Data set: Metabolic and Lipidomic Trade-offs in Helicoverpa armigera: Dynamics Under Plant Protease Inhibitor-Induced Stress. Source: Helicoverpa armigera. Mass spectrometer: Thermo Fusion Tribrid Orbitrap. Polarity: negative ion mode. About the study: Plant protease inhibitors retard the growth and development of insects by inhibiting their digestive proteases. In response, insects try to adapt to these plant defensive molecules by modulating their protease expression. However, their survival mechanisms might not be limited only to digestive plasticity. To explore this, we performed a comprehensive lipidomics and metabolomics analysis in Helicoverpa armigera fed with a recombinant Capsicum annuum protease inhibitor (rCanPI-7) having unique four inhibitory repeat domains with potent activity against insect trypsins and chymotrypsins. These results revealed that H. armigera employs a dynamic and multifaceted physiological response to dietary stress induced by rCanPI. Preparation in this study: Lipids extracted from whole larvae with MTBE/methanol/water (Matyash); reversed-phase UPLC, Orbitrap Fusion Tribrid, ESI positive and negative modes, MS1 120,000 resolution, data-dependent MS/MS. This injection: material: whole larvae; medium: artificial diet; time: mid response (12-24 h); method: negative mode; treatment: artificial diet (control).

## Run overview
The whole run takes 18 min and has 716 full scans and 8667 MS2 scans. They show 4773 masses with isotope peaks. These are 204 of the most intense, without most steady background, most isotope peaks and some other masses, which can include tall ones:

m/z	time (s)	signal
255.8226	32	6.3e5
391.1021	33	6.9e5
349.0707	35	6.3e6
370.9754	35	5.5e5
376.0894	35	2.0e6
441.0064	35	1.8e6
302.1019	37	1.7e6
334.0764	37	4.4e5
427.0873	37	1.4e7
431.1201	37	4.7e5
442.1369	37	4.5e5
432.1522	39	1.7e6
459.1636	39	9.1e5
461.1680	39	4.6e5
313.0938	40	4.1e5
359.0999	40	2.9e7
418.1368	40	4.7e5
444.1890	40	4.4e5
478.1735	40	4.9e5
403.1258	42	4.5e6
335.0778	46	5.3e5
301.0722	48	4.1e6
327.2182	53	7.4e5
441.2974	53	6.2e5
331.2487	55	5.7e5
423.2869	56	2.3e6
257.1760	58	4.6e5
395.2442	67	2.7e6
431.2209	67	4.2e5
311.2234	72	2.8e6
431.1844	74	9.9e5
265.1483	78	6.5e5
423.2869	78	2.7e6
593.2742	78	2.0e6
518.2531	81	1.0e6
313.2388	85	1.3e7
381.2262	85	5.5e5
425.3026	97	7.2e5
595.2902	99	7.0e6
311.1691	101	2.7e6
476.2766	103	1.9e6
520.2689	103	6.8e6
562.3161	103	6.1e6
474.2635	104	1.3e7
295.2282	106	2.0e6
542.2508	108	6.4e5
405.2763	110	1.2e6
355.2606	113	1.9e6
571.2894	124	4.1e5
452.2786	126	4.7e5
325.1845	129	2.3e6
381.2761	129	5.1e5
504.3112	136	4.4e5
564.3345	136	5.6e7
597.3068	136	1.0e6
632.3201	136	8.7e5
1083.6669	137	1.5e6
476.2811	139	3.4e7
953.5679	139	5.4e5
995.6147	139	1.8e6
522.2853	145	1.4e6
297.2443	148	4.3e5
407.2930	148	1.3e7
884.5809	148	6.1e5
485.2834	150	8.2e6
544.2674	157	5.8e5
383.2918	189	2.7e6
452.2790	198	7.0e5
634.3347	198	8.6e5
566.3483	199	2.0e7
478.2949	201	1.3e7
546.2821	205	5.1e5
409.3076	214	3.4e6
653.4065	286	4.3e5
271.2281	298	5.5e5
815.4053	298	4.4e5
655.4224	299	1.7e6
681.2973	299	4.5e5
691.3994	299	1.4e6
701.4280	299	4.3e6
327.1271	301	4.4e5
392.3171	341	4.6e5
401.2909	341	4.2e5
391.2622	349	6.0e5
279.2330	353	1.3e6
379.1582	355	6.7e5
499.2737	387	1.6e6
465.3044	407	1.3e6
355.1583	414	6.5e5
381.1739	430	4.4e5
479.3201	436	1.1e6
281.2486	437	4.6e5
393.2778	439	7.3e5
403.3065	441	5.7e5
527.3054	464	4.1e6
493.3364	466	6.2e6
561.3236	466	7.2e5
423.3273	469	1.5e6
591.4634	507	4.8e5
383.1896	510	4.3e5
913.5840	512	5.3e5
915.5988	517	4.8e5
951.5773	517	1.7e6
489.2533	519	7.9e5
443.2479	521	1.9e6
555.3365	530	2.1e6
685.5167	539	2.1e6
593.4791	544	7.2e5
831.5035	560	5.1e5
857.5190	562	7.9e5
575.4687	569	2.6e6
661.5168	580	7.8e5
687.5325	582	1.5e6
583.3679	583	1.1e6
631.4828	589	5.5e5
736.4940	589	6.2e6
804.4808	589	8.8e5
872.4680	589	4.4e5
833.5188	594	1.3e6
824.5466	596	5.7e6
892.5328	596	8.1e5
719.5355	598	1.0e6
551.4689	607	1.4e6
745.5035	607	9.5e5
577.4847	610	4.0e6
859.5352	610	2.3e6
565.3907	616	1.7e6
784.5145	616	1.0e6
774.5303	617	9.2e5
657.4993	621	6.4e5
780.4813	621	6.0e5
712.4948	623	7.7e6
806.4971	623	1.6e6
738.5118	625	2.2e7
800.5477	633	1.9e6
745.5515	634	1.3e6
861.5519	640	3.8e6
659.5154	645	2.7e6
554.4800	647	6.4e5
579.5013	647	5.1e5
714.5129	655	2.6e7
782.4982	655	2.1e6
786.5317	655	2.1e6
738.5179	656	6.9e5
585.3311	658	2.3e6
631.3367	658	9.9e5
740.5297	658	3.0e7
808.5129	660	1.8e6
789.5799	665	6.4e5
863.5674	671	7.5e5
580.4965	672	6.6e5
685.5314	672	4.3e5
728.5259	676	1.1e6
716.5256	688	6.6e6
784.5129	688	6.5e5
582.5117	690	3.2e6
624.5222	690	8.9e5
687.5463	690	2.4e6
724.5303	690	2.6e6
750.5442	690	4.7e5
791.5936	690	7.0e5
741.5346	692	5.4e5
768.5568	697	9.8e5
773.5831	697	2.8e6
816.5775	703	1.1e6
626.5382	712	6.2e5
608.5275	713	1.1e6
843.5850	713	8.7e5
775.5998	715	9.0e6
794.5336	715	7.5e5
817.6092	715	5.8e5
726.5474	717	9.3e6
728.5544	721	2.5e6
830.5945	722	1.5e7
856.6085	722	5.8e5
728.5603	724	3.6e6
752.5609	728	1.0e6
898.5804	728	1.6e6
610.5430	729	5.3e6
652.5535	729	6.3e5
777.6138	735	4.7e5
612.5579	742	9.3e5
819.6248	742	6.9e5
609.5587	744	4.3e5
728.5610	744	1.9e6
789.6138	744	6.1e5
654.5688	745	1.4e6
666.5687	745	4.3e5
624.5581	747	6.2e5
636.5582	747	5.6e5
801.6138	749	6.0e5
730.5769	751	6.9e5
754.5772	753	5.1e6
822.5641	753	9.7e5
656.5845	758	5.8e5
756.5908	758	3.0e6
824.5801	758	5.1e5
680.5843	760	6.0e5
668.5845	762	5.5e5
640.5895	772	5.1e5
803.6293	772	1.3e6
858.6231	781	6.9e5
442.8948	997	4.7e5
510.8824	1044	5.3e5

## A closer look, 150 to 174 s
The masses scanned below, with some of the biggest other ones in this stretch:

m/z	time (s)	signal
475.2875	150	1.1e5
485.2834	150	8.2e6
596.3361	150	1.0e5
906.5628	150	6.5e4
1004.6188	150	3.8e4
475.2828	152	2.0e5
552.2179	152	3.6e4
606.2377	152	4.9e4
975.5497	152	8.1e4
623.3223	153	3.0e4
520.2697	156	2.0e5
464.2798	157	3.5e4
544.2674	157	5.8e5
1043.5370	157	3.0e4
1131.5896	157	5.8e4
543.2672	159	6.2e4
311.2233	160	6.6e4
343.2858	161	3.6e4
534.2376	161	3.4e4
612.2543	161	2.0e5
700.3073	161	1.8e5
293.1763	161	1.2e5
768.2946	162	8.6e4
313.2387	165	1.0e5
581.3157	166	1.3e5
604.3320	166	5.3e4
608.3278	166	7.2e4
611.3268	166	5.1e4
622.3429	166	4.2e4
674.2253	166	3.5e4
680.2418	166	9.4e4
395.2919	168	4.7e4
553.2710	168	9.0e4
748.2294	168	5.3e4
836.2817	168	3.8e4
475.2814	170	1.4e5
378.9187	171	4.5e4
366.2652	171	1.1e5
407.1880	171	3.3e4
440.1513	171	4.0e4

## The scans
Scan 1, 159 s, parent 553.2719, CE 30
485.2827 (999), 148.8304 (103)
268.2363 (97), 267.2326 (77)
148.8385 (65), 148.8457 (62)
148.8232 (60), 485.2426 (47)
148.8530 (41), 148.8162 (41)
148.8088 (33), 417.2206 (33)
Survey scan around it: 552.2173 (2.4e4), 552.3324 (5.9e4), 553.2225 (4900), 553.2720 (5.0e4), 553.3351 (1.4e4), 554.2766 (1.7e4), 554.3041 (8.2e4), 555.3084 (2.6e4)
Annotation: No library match. Tentative formulas, best first: C34H37N2O5-, score 0.24.

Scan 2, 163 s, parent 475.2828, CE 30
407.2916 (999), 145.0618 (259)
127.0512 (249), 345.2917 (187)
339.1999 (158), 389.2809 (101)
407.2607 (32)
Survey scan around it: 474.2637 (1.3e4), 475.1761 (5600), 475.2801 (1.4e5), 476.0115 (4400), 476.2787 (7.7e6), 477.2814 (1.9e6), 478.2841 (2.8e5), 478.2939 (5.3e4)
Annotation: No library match. Tentative formulas, best first: C26H39N2O6-, score 0.40. Losses from the precursor: C3H2O3 to 389.2809.

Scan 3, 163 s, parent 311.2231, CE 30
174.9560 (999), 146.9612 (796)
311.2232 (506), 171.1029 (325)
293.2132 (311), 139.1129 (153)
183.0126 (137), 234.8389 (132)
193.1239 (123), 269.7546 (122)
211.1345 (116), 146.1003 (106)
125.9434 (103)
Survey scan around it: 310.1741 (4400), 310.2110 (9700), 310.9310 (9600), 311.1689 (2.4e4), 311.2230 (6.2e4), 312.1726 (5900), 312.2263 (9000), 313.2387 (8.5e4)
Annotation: Tentative composition C18H31O4-. Possibly formed in the source.

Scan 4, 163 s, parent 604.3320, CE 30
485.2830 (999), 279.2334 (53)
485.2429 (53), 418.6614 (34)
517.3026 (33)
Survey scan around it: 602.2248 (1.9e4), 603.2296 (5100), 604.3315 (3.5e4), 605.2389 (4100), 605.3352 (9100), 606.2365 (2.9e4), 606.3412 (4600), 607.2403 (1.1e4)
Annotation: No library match. Tentative formulas, best first: C29H50NO12-, score 0.23.

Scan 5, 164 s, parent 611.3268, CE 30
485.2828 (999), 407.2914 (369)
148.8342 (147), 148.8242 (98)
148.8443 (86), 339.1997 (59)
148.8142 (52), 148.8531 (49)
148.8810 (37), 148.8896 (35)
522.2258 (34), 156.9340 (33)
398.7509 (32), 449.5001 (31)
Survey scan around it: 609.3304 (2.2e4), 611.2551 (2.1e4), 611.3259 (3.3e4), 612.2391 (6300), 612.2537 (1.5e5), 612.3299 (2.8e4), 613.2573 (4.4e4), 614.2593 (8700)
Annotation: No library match. Formula: undetermined.

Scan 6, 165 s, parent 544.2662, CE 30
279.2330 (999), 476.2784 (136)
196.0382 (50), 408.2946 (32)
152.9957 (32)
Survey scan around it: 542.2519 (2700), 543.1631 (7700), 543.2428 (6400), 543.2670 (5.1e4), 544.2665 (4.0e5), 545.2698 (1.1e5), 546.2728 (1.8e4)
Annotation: Likely the lipid LPE 18:2 (C23H44NO7P, [M-H+HCOONa]-). Another ion of the same compound would help confirm this.
Peaks:
279.2330 C18H31O2-

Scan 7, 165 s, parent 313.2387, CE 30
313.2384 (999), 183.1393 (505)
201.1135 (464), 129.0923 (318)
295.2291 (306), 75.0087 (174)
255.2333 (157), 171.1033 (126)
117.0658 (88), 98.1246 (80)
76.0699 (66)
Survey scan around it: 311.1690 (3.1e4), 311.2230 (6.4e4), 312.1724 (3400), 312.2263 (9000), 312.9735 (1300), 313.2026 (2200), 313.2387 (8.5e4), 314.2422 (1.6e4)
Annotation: Likely the lipid FA 18:1;O2 (C18H34O4, [M-H]-).
Peaks:
313.2384 C18H33O4- precursor
295.2291 C18H31O3- loss of H2O
255.2333 C16H31O2- loss of C2H2O2
201.1135 C10H17O4-
183.1393 C11H19O2-
171.1033 C9H15O3-
129.0923 C7H13O2-
75.0087 C2H3O3-

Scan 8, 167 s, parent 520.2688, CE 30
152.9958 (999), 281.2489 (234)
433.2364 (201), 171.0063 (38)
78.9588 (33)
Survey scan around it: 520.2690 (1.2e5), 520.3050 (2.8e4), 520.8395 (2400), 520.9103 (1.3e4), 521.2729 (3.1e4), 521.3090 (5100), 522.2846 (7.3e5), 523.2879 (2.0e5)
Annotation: A weak lead: LPS 18:2, C24H44NO9P, [M-H]-.
Peaks:
433.2364 C21H38O7P- loss of C3H5NO2
281.2489 C18H33O2-
152.9958 C3H6O5P-

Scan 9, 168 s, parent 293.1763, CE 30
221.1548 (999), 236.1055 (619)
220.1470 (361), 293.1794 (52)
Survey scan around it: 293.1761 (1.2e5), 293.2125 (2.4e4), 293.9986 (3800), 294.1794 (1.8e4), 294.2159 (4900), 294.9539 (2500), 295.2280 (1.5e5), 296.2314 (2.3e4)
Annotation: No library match. Tentative formulas, best first: C17H25O4-, score 0.89.

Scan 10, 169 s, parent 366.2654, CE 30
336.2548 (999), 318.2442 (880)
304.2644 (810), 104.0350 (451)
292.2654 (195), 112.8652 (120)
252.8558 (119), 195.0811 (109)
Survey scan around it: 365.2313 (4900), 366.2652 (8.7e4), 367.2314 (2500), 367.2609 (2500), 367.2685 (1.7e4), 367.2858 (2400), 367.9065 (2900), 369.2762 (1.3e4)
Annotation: A weak lead: FA 18:2 amide of serine, C21H37NO4, [M-H]-.
Peaks:
336.2548 C20H34NO3- loss of CH2O
318.2442 C20H32NO2- loss of CH4O2
304.2644 C20H34NO- loss of CH2O3
292.2654 C19H34NO- loss of C2H2O3
195.0811 C14H11O-
104.0350 C3H6NO3-

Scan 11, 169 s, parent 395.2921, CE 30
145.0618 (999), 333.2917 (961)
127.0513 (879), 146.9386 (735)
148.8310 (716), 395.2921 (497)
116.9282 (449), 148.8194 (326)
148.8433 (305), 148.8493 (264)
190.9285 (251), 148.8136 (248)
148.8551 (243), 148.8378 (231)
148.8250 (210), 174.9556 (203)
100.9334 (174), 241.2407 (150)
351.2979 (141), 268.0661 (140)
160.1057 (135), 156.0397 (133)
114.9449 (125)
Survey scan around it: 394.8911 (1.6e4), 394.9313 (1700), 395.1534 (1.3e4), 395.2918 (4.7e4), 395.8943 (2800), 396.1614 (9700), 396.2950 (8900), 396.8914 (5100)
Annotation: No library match. Tentative formulas, best first: C22H39N2O4-, score 0.10.

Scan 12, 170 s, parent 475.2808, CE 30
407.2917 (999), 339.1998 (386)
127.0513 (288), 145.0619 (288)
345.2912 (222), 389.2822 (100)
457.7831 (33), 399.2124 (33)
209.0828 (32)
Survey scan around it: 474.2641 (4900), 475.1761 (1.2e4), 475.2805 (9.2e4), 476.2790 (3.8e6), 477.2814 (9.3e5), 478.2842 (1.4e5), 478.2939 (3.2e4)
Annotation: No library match. Tentative formulas, best first: C26H39N2O6-, score 0.28.

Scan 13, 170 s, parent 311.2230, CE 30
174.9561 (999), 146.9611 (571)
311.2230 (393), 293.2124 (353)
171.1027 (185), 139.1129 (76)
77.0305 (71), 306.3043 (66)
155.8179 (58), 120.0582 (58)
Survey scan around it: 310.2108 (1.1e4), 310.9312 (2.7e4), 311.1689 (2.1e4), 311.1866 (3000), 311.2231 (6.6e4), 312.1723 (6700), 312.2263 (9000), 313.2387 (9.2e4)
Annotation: Tentative composition C18H31O4-. Possibly formed in the source.

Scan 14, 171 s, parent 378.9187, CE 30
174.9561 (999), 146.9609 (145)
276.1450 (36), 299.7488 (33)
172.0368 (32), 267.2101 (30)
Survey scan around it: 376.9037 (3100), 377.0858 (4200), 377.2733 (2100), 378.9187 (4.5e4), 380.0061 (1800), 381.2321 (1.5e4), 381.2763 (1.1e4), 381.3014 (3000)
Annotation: Likely inorganic or metal-containing ion.

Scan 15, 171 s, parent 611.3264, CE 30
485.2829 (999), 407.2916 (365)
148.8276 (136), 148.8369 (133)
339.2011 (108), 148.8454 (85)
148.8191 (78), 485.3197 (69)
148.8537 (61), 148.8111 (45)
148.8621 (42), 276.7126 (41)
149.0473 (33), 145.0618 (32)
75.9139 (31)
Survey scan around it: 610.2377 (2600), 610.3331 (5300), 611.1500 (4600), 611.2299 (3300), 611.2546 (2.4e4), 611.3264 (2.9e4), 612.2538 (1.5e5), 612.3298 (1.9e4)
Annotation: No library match. Formula: undetermined. The spectrum may be mixed.

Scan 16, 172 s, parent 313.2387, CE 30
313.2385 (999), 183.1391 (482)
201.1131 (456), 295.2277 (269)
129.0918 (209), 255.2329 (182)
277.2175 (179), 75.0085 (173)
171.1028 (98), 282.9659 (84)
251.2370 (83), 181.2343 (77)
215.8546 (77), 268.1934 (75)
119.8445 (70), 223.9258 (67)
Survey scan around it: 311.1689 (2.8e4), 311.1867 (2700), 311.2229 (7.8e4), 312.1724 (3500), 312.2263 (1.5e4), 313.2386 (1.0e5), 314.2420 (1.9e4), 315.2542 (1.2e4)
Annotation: Likely the lipid FA 18:1;O2 (C18H34O4, [M-H]-).
Peaks:
313.2385 C18H33O4- precursor
295.2277 C18H31O3- loss of H2O
277.2175 C18H29O2- loss of 2 H2O
255.2329 C16H31O2- loss of C2H2O2
251.2370 C17H31O- loss of CH2O3
201.1131 C10H17O4-
183.1391 C11H19O2-
171.1028 C9H15O3-
129.0918 C7H13O2-
75.0085 C2H3O3-

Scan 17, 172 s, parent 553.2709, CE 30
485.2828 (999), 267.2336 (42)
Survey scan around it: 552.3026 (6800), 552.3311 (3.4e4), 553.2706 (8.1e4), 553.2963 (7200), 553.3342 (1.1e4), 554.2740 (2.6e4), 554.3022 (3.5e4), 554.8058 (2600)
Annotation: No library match. Tentative formulas, best first: C26H41N4O7S-, score 0.12.

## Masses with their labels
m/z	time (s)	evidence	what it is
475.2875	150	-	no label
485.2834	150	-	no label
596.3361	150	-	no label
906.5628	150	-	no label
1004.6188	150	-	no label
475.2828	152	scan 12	no label
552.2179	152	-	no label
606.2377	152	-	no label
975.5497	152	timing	probably [2M+Na-2H]- of the molecule that gives 544.2674 (likely LPE 18:2)
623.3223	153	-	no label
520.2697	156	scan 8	tentatively LPS 18:2, C24H44NO9P [M-H]-
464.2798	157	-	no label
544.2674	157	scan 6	likely LPE 18:2, C23H44NO7P [M-H+HCOONa]-
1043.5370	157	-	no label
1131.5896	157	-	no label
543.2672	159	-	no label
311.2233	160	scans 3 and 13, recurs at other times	tentatively C18H31O4- (perhaps background, or a peak's tail)
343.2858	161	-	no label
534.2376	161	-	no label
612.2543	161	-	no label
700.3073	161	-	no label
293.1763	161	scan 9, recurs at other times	no label (perhaps background, or a peak's tail)
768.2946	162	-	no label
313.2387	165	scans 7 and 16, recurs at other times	likely FA 18:1;O2, C18H34O4 [M-H]- (perhaps background, or a peak's tail)
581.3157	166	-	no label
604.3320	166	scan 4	no label
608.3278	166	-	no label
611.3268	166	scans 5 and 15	no label
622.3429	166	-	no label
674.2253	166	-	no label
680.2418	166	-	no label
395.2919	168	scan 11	no label
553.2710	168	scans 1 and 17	no label
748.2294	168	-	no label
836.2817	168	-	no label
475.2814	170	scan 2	no label
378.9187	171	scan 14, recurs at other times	probably an inorganic or metal-containing ion (perhaps background, or a peak's tail)
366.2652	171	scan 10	tentatively FA 18:2 amide of serine, C21H37NO4 [M-H]-
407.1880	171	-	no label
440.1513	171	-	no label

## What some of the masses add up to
- At 157 s, 2 masses probably come from one molecule, likely LPE 18:2 (C23H44NO7P): 544.2674 [M-H+HCOONa]- and 975.5497 [2M+Na-2H]-.